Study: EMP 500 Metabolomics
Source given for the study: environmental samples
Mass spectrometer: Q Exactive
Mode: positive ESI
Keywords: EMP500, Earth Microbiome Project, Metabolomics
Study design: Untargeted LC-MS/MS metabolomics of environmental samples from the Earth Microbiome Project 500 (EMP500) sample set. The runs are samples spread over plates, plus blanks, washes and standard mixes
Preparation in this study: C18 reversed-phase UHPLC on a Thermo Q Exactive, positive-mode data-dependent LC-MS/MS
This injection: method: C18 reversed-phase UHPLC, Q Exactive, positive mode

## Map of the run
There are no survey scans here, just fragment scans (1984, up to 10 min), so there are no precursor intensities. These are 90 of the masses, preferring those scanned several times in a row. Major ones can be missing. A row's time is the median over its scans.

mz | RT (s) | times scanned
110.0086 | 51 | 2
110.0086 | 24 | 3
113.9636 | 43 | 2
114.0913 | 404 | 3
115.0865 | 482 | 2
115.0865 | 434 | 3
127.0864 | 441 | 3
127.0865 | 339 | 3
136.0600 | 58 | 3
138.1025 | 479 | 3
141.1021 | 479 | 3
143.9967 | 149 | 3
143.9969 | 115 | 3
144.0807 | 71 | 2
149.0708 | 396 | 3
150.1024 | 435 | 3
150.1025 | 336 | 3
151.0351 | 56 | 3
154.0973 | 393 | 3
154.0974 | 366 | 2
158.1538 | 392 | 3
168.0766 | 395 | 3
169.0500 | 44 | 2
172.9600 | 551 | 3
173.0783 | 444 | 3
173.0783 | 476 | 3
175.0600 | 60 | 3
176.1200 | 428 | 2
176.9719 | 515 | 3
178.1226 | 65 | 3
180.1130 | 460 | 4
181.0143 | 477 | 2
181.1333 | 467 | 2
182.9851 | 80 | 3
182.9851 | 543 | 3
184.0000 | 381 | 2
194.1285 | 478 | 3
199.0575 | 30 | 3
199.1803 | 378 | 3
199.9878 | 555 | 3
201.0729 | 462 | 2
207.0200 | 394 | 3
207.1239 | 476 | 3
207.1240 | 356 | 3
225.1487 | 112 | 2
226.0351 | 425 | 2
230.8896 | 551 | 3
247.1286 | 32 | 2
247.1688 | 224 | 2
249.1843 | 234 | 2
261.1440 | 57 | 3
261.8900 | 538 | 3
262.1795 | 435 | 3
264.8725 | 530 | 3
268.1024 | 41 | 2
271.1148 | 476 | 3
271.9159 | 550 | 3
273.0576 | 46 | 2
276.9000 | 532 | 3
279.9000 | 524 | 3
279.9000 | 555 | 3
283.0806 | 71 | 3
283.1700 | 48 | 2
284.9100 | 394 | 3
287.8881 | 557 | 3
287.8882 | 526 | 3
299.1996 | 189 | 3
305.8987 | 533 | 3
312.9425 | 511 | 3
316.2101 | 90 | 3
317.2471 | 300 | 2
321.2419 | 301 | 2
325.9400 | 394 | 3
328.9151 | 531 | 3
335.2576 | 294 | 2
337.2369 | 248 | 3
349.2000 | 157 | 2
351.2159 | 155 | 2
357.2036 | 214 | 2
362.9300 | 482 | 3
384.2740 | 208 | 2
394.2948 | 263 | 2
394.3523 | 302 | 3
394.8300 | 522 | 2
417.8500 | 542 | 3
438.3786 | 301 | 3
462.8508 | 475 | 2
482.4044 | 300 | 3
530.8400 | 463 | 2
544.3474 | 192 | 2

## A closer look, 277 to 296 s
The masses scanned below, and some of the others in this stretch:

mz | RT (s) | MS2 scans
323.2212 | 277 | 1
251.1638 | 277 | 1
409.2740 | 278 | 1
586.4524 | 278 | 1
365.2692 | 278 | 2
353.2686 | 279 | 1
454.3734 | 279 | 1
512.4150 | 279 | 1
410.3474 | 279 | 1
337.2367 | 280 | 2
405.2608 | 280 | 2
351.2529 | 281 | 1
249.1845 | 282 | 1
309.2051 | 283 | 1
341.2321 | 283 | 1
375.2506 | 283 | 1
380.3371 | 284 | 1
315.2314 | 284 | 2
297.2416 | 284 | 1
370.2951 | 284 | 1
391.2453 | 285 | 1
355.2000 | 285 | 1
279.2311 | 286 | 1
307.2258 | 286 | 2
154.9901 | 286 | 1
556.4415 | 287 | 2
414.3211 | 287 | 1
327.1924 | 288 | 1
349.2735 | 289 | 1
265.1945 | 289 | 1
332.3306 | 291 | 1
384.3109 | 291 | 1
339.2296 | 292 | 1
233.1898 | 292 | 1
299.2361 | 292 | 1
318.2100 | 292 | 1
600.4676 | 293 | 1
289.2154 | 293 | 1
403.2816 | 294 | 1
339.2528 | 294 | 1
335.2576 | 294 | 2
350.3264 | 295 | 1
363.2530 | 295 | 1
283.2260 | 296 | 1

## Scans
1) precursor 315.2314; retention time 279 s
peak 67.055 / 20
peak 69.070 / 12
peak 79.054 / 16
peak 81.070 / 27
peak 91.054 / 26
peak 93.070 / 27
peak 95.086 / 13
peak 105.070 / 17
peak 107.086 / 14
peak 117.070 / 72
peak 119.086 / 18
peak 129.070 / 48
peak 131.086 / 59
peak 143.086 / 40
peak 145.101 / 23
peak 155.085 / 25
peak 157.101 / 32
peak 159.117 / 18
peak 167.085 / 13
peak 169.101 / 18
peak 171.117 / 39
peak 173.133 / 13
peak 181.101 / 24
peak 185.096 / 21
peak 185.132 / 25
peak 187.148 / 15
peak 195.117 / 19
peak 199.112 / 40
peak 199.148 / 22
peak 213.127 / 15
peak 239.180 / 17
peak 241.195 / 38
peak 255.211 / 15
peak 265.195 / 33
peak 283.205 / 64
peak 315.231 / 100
Composition C21H31O2+; not identified further.
Assigned peaks: 67.055 C5H7+; 69.070 C5H9+; 79.054 C6H7+; 81.070 C6H9+; 91.054 C7H7+; 93.070 C7H9+; 95.086 C7H11+; 105.070 C8H9+; 107.086 C8H11+; 117.070 C9H9+; 119.086 C9H11+; 129.070 C10H9+; 131.086 C10H11+; 143.086 C11H11+; 145.101 C11H13+; 155.085 C12H11+; 157.101 C12H13+; 159.117 C12H15+; 167.085 C13H11+; 169.101 C13H13+; 171.117 C13H15+; 173.133 C13H17+; 185.096 C13H13O+; 185.132 C14H17+; 187.148 C14H19+; 199.112 C14H15O+; 199.148 C15H19+; 213.127 C15H17O+; 239.180 C18H23+; 241.195 C18H25+; 255.211 C19H27+; 265.195 C20H25+; 283.205 C20H27O+; 315.231 C21H31O2+ (precursor)

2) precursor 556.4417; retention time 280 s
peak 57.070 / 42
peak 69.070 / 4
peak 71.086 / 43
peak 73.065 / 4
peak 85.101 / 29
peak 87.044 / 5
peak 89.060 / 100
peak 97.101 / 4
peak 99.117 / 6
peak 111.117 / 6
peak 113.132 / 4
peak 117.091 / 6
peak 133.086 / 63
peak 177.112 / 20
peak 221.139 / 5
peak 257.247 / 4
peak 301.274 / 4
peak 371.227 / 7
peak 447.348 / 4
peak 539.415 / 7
Likely Octaethylene glycol monododecyl ether, CCCCCCCCCCCCOCCOCCOCCOCCOCCOCCOCCOCCO or a close isomer (C28H58O9, [M+NH4]+). Class: Organooxygen compounds.
Assigned peaks: 57.070 C4H9+; 71.086 C5H11+; 73.065 C4H9O+; 85.101 C6H13+; 87.044 C4H7O2+; 89.060 C4H9O2+; 97.101 C7H13+; 99.117 C7H15+; 111.117 C8H15+; 117.091 C6H13O2+; 133.086 C6H13O3+; 177.112 C8H17O4+; 221.139 C10H21O5+; 371.227 C16H35O9+; 539.415 C28H59O9+

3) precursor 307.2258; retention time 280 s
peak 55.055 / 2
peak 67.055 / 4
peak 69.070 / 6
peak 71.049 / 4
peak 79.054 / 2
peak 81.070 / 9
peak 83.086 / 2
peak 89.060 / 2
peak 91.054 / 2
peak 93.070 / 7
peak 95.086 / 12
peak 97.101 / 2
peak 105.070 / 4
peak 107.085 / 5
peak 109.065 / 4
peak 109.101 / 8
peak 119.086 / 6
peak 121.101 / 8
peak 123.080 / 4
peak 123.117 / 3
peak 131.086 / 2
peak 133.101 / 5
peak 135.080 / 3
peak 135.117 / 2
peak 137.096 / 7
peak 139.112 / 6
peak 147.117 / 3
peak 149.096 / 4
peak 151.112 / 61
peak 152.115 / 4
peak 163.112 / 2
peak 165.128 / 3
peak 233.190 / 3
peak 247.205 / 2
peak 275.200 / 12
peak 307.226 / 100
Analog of FA 18:4 ethyl ester; mass difference +1.9793, +O -CH2. So [M+H]+ of C19H30O3. Treat the relationship as a lead only.
Assigned peaks: 55.055 C4H7+; 67.055 C5H7+; 69.070 C5H9+; 71.049 C4H7O+; 79.054 C6H7+; 81.070 C6H9+; 83.086 C6H11+; 91.054 C7H7+; 93.070 C7H9+; 95.086 C7H11+; 97.101 C7H13+; 105.070 C8H9+; 107.085 C8H11+; 109.065 C7H9O+; 109.101 C8H13+; 119.086 C9H11+; 121.101 C9H13+; 123.080 C8H11O+; 123.117 C9H15+; 131.086 C10H11+; 133.101 C10H13+; 135.080 C9H11O+; 135.117 C10H15+; 137.096 C9H13O+; 147.117 C11H15+; 149.096 C10H13O+; 151.112 C10H15O+; 163.112 C11H15O+; 165.128 C11H17O+; 307.226 C19H31O3+ (precursor)

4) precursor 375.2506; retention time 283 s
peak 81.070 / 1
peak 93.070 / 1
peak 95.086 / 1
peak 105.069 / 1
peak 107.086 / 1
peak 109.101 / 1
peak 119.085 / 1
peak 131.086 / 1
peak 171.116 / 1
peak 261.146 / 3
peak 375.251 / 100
By mass alone: 171.116 C13H15+, 131.086 C10H11+, 119.085 C9H11+, 109.101 C8H13+, 107.086 C8H11+, 105.069 C8H9+, 95.086 C7H11+, 93.070 C7H9+, 81.070 C6H9+. Formula candidates: C21H36NaO4+ 0.08. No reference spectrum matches.

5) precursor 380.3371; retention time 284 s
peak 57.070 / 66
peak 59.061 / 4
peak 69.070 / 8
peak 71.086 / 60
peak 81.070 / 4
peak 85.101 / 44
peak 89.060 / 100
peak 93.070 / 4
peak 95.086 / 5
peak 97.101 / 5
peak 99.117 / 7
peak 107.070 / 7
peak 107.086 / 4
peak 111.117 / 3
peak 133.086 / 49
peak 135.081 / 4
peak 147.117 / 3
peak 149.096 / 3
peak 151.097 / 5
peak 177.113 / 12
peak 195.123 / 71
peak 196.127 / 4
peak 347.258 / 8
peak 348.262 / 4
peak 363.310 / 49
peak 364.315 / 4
Likely 3,6,9,12-Tetraoxatetracosan-1-ol, CCCCCCCCCCCCOCCOCCOCCOCCO or a close isomer (C20H42O5, [M+NH4]+). Class: Organooxygen compounds.
Assigned peaks: 57.070 C4H9+; 69.070 C5H9+; 71.086 C5H11+; 81.070 C6H9+; 85.101 C6H13+; 95.086 C7H11+; 97.101 C7H13+; 99.117 C7H15+; 107.070 C4H11O3+; 135.081 C9H11O+; 151.097 C6H15O4+; 195.123 C8H19O5+; 363.310 C20H43O5+

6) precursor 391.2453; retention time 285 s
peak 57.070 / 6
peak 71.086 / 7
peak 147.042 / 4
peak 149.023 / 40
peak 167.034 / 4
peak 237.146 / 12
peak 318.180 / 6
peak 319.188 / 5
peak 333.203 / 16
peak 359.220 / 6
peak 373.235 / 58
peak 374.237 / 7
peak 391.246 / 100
Ion C21H36NaO5+, likely [M+Na]+ of C21H36O5; structure open. A better scan would help confirm this.
Assigned peaks: 57.070 C4H9+; 71.086 C5H11+; 147.042 C7H8NaO2+; 149.023 C8H5O3+; 167.034 C8H7O4+; 237.146 C12H22NaO3+; 318.180 C17H27NaO4+•; 319.188 C17H28NaO4+; 333.203 C18H30NaO4+; 359.220 C20H32NaO4+; 373.235 C21H34NaO4+; 391.246 C21H36NaO5+ (precursor)

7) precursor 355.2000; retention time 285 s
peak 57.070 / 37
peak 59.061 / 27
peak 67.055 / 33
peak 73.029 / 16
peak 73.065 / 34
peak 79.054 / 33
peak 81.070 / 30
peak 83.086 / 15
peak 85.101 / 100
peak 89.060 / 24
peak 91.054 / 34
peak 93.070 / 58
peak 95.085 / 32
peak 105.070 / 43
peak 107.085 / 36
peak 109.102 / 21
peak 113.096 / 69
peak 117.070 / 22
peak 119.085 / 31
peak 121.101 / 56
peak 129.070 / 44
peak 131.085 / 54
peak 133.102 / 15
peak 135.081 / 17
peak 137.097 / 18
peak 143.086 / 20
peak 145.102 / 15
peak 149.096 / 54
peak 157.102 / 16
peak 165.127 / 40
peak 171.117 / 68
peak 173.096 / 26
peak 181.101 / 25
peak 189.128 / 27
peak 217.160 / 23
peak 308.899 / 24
By mass alone: 171.117 C13H15+, 165.127 C11H17O+, 157.102 C12H13+, 149.096 C10H13O+, 145.102 C11H13+, 143.086 C11H11+, 137.097 C9H13O+, 135.081 C9H11O+, 133.102 C10H13+, 131.085 C10H11+, 129.070 C10H9+, 121.101 C9H13+, 119.085 C9H11+, 117.070 C9H9+, 113.096 C7H13O+, 109.102 C8H13+, 107.085 C8H11+, 105.070 C8H9+, 95.085 C7H11+, 93.070 C7H9+, 91.054 C7H7+, 89.060 C4H9O2+, 85.101 C6H13+, 83.086 C6H11+, 81.070 C6H9+, 79.054 C6H7+, 73.065 C4H9O+, 73.029 C3H5O2+, 67.055 C5H7+, 59.061 C2H7N2+, 57.070 C4H9+. Formula candidates: C21H27N2O3+ 0.40. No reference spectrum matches.

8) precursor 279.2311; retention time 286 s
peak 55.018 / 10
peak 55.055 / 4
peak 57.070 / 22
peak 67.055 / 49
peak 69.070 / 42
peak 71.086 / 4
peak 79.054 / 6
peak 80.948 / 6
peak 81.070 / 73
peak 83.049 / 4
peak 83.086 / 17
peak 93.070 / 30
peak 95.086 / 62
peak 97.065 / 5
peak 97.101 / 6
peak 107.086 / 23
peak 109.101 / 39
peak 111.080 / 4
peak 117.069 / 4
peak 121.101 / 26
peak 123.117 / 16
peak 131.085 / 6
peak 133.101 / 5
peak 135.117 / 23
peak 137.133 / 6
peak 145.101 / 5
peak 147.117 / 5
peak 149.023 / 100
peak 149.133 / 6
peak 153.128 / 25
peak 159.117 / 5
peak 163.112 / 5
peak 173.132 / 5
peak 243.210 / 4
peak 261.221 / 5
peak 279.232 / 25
Composition C18H31O2+; not identified further. Class: Fatty Acyls.
Assigned peaks: 55.018 C3H3O+; 57.070 C4H9+; 67.055 C5H7+; 69.070 C5H9+; 79.054 C6H7+; 81.070 C6H9+; 83.049 C5H7O+; 83.086 C6H11+; 93.070 C7H9+; 95.086 C7H11+; 97.065 C6H9O+; 97.101 C7H13+; 107.086 C8H11+; 109.101 C8H13+; 117.069 C9H9+; 121.101 C9H13+; 123.117 C9H15+; 131.085 C10H11+; 133.101 C10H13+; 135.117 C10H15+; 137.133 C10H17+; 145.101 C11H13+; 147.117 C11H15+; 149.133 C11H17+; 153.128 C10H17O+; 163.112 C11H15O+; 243.210 C18H27+; 261.221 C18H29O+; 279.232 C18H31O2+ (precursor)

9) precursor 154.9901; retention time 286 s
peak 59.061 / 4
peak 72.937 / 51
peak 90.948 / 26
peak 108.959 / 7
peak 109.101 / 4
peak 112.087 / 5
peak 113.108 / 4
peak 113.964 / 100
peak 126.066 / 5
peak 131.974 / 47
Likely inorganic or metal-containing ion.

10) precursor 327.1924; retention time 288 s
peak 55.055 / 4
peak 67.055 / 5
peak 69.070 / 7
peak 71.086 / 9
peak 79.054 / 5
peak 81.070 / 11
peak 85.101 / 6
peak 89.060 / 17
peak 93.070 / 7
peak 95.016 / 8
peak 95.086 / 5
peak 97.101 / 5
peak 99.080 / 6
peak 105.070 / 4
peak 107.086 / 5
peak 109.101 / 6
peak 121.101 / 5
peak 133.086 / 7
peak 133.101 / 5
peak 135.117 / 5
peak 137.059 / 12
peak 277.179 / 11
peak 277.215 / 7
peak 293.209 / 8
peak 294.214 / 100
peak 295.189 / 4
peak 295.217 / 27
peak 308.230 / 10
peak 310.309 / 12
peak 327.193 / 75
Composition C19H28NaO3+; not identified further. A better scan would help confirm this. Some main peaks are unassigned, so the spectrum may be mixed.

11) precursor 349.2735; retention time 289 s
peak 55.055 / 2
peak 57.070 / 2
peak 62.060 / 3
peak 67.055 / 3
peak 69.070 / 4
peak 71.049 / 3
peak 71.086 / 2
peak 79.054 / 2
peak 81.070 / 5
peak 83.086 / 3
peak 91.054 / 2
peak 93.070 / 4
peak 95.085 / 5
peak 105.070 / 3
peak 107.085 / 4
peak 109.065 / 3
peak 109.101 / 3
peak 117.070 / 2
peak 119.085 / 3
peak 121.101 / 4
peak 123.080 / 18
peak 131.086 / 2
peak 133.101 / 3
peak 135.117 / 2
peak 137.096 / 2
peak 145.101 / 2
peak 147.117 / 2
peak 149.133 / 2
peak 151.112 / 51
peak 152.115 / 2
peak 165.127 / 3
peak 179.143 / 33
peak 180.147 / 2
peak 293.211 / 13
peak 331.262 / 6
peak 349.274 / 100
Tentatively 12,15-Epoxy-13,14-dimethyleicosa-10,12,14-trienoic acid, CCCCCc1oc(C=CCCCCCCCCC(=O)O)c(C)c1C or a related isomer (C22H36O3, [M+H]+).
Assigned peaks: 67.055 C5H7+; 69.070 C5H9+; 71.049 C4H7O+; 71.086 C5H11+; 81.070 C6H9+; 83.086 C6H11+; 93.070 C7H9+; 95.085 C7H11+; 105.070 C8H9+; 107.085 C8H11+; 109.065 C7H9O+; 109.101 C8H13+; 119.085 C9H11+; 121.101 C9H13+; 123.080 C8H11O+; 131.086 C10H11+; 133.101 C10H13+; 135.117 C10H15+; 137.096 C9H13O+; 147.117 C11H15+; 149.133 C11H17+; 151.112 C10H15O+; 165.127 C11H17O+; 179.143 C12H19O+; 293.211 C18H29O3+; 331.262 C22H35O2+; 349.274 C22H37O3+ (precursor)

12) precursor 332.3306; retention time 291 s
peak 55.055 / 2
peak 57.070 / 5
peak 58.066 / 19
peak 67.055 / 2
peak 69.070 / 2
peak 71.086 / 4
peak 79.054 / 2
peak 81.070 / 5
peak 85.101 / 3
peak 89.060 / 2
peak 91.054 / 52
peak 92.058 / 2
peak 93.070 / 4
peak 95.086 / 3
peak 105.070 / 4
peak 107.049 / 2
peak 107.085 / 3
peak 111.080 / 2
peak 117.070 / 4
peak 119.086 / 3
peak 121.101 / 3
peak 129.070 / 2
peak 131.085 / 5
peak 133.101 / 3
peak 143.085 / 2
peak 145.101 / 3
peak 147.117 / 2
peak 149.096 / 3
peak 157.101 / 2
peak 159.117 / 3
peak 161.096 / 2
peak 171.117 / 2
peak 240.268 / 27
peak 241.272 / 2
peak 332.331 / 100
[M]+ of C23H42N: Benzyl-dimethyl-tetradecylammonium, CCCCCCCCCCCCCC[N+](C)(C)Cc1ccccc1, or an isomer much like it.
Assigned peaks: 57.070 C4H9+; 58.066 C3H8N+; 69.070 C5H9+; 71.086 C5H11+; 79.054 C6H7+; 81.070 C6H9+; 85.101 C6H13+; 91.054 C7H7+; 93.070 C7H9+; 95.086 C7H11+; 105.070 C8H9+; 107.085 C8H11+; 117.070 C9H9+; 119.086 C9H11+; 121.101 C9H13+; 131.085 C10H11+; 133.101 C10H13+; 145.101 C11H13+; 147.117 C11H15+; 159.117 C12H15+; 240.268 C16H34N+; 332.331 C23H42N+ (precursor)

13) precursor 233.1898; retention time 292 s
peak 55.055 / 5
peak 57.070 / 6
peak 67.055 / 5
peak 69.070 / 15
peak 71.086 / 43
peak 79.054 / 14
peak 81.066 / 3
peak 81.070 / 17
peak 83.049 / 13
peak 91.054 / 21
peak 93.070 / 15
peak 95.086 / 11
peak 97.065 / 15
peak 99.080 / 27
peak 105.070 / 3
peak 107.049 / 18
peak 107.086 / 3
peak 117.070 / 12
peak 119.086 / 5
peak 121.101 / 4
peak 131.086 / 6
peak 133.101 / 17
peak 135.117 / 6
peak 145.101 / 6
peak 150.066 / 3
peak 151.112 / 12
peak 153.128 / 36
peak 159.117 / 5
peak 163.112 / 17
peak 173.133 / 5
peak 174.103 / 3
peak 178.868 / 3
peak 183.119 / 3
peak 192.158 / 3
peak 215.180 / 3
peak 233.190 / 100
Composition C16H25O+; not identified further.
Assigned peaks: 55.055 C4H7+; 57.070 C4H9+; 67.055 C5H7+; 69.070 C5H9+; 71.086 C5H11+; 79.054 C6H7+; 81.070 C6H9+; 83.049 C5H7O+; 91.054 C7H7+; 93.070 C7H9+; 95.086 C7H11+; 97.065 C6H9O+; 99.080 C6H11O+; 105.070 C8H9+; 107.049 C7H7O+; 107.086 C8H11+; 117.070 C9H9+; 119.086 C9H11+; 121.101 C9H13+; 131.086 C10H11+; 133.101 C10H13+; 135.117 C10H15+; 145.101 C11H13+; 151.112 C10H15O+; 153.128 C10H17O+; 159.117 C12H15+; 163.112 C11H15O+; 173.133 C13H17+; 215.180 C16H23+; 233.190 C16H25O+ (precursor)

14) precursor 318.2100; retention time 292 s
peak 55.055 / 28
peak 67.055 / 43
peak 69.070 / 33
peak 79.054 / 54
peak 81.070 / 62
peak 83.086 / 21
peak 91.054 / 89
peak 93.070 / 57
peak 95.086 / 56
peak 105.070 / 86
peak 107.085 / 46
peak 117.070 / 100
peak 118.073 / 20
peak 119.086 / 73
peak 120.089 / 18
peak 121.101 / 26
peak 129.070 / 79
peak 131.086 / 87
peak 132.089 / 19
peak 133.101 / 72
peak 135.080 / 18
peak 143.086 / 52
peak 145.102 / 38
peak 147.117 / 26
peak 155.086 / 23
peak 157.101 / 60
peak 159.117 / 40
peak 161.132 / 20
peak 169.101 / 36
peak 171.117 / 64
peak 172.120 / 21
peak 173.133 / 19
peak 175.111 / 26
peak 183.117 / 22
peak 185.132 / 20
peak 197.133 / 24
Tentative composition C12H32NO8+. This ion alone may not settle the call.
Assigned peaks: 55.055 C4H7+; 67.055 C5H7+; 69.070 C5H9+; 79.054 C6H7+; 81.070 C6H9+; 83.086 C6H11+; 91.054 C7H7+; 93.070 C7H9+; 95.086 C7H11+; 105.070 C8H9+; 107.085 C8H11+; 117.070 C9H9+; 119.086 C9H11+; 121.101 C9H13+; 129.070 C10H9+; 131.086 C10H11+; 133.101 C10H13+; 135.080 C9H11O+; 143.086 C11H11+; 145.102 C11H13+; 147.117 C11H15+; 157.101 C12H13+

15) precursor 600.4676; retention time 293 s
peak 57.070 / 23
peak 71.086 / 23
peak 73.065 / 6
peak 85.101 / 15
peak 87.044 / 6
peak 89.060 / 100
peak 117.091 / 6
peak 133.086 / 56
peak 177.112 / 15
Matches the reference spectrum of Polidocanol. Formula C30H62O10, ion [M+NH4]+, structure CCCCCCCCCCCCOCCOCCOCCOCCOCCOCCOCCOCCOCCO. Chain isomers are possible. Class: Organooxygen compounds.
Assigned peaks: 57.070 C4H9+; 71.086 C5H11+; 73.065 C4H9O+; 85.101 C6H13+; 89.060 C4H9O2+; 117.091 C6H13O2+; 133.086 C6H13O3+; 177.112 C8H17O4+

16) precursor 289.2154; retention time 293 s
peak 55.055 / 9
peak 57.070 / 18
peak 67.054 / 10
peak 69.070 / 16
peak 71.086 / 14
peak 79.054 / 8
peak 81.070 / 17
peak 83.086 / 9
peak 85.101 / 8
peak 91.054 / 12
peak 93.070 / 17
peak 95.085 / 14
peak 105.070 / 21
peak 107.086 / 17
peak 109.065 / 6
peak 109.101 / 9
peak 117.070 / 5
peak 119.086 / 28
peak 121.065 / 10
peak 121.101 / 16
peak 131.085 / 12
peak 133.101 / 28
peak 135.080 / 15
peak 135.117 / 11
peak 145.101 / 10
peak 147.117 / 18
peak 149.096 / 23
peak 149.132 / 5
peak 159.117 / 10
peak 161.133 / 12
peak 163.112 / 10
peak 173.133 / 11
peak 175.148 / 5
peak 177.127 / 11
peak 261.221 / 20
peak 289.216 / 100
Composition C19H29O2+; not identified further.
Assigned peaks: 55.055 C4H7+; 57.070 C4H9+; 67.054 C5H7+; 69.070 C5H9+; 71.086 C5H11+; 79.054 C6H7+; 81.070 C6H9+; 83.086 C6H11+; 85.101 C6H13+; 91.054 C7H7+; 93.070 C7H9+; 95.085 C7H11+; 105.070 C8H9+; 107.086 C8H11+; 109.065 C7H9O+; 109.101 C8H13+; 117.070 C9H9+; 119.086 C9H11+; 121.065 C8H9O+; 121.101 C9H13+; 131.085 C10H11+; 133.101 C10H13+; 135.080 C9H11O+; 135.117 C10H15+; 145.101 C11H13+; 147.117 C11H15+; 149.096 C10H13O+; 149.132 C11H17+; 159.117 C12H15+; 161.133 C12H17+; 163.112 C11H15O+; 173.133 C13H17+; 175.148 C13H19+; 177.127 C12H17O+; 261.221 C18H29O+; 289.216 C19H29O2+ (precursor)

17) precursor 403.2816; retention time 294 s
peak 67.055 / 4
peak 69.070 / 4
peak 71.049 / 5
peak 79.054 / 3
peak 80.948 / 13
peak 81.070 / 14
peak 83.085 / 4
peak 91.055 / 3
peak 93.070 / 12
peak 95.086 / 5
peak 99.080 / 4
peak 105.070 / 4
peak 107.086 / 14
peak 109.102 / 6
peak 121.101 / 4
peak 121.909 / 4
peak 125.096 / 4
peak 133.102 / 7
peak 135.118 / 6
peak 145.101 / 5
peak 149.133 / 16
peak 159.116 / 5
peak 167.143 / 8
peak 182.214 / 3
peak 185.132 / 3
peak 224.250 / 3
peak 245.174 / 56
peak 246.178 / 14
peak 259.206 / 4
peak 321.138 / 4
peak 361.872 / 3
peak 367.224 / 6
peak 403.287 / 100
Tentative composition C25H39O4+. A better scan would help confirm this.
Assigned peaks: 67.055 C5H7+; 69.070 C5H9+; 71.049 C4H7O+; 79.054 C6H7+; 81.070 C6H9+; 83.085 C6H11+; 91.055 C7H7+; 93.070 C7H9+; 95.086 C7H11+; 99.080 C6H11O+; 105.070 C8H9+; 107.086 C8H11+; 109.102 C8H13+; 121.101 C9H13+; 125.096 C8H13O+; 133.102 C10H13+; 135.118 C10H15+; 145.101 C11H13+; 149.133 C11H17+; 159.116 C12H15+; 167.143 C11H19O+; 185.132 C14H17+; 245.174 C13H25O4+; 259.206 C18H27O+; 403.287 C25H39O4+ (precursor)

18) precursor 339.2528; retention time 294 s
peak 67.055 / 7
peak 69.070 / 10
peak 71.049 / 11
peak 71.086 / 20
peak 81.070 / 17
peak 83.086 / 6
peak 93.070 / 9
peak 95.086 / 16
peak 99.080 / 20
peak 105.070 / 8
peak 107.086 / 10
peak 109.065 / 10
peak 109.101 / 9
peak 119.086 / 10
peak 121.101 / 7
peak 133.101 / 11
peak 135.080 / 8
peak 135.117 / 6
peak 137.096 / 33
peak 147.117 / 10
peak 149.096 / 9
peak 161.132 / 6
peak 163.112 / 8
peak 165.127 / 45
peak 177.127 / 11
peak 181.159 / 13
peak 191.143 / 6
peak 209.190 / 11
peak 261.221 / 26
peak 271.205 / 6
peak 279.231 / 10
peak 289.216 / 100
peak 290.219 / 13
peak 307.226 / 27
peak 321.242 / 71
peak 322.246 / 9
Ion C20H35O4+, likely [M+H]+ of C20H34O4; structure open.
Assigned peaks: 67.055 C5H7+; 69.070 C5H9+; 71.049 C4H7O+; 71.086 C5H11+; 81.070 C6H9+; 83.086 C6H11+; 93.070 C7H9+; 95.086 C7H11+; 99.080 C6H11O+; 105.070 C8H9+; 107.086 C8H11+; 109.065 C7H9O+; 109.101 C8H13+; 119.086 C9H11+; 121.101 C9H13+; 133.101 C10H13+; 135.080 C9H11O+; 135.117 C10H15+; 137.096 C9H13O+; 147.117 C11H15+; 149.096 C10H13O+; 161.132 C12H17+; 163.112 C11H15O+; 165.127 C11H17O+; 177.127 C12H17O+; 181.159 C12H21O+; 191.143 C13H19O+; 209.190 C14H25O+; 261.221 C18H29O+; 271.205 C19H27O+; 279.231 C18H31O2+; 289.216 C19H29O2+; 307.226 C19H31O3+; 321.242 C20H33O3+

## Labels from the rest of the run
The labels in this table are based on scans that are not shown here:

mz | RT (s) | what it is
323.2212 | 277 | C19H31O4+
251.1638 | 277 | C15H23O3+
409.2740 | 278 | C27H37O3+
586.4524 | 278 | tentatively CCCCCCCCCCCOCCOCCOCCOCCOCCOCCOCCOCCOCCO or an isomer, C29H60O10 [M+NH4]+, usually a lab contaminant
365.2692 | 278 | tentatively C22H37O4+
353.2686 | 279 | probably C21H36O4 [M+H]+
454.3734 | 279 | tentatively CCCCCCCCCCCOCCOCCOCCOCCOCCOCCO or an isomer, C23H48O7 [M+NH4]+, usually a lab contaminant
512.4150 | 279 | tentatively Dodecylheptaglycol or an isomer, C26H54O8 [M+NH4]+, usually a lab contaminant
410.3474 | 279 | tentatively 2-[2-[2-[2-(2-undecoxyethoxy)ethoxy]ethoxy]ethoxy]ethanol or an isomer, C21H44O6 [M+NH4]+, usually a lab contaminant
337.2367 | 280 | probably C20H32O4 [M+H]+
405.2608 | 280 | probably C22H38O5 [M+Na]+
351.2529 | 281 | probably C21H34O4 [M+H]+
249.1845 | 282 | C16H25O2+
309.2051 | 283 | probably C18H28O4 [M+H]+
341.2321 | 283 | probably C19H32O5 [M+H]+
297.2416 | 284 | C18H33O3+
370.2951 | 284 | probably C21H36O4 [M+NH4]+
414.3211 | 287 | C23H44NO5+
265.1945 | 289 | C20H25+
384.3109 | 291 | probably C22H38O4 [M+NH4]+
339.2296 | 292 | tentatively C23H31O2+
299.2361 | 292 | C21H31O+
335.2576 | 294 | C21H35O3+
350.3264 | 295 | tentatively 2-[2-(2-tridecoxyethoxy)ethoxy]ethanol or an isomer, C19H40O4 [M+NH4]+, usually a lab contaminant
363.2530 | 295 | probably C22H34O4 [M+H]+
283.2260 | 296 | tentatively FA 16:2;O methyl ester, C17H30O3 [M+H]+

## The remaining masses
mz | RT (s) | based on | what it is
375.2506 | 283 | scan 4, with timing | probably [M+Na]+ of the molecule that gives 353.2686 (C21H36O4)
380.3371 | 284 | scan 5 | likely 3,6,9,12-Tetraoxatetracosan-1-ol or an isomer, C20H42O5 [M+NH4]+, usually a lab contaminant
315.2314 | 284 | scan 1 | C21H31O2+
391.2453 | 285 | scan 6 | probably C21H36O5 [M+Na]+
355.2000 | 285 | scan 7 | no label
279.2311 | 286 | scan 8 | C18H31O2+
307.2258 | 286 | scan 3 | probably C19H30O3 [M+H]+
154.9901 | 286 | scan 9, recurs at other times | probably an inorganic or metal-containing ion (perhaps background, or a peak's tail)
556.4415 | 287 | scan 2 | likely Octaethylene glycol monododecyl ether or an isomer, C28H58O9 [M+NH4]+, usually a lab contaminant
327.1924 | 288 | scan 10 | probably C19H28NaO3+ (the spectrum may be mixed)
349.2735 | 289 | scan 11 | tentatively 12,15-Epoxy-13,14-dimethyleicosa-10,12,14-trienoic acid or an isomer, C22H36O3 [M+H]+
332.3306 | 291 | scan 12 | Benzyl-dimethyl-tetradecylammonium or an isomer, C23H42N [M]+, usually a lab contaminant
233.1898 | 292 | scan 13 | C16H25O+
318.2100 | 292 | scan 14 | tentatively C12H32NO8+
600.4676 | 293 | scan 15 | putatively Polidocanol or an isomer, C30H62O10 [M+NH4]+, usually a lab contaminant
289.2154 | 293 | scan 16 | C19H29O2+
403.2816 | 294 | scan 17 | tentatively C25H39O4+
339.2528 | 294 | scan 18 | probably C20H34O4 [M+H]+

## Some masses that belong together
- At 279 s, 2 masses probably come from one molecule, C21H36O4: 353.2686 [M+H]+ and 375.2506 [M+Na]+.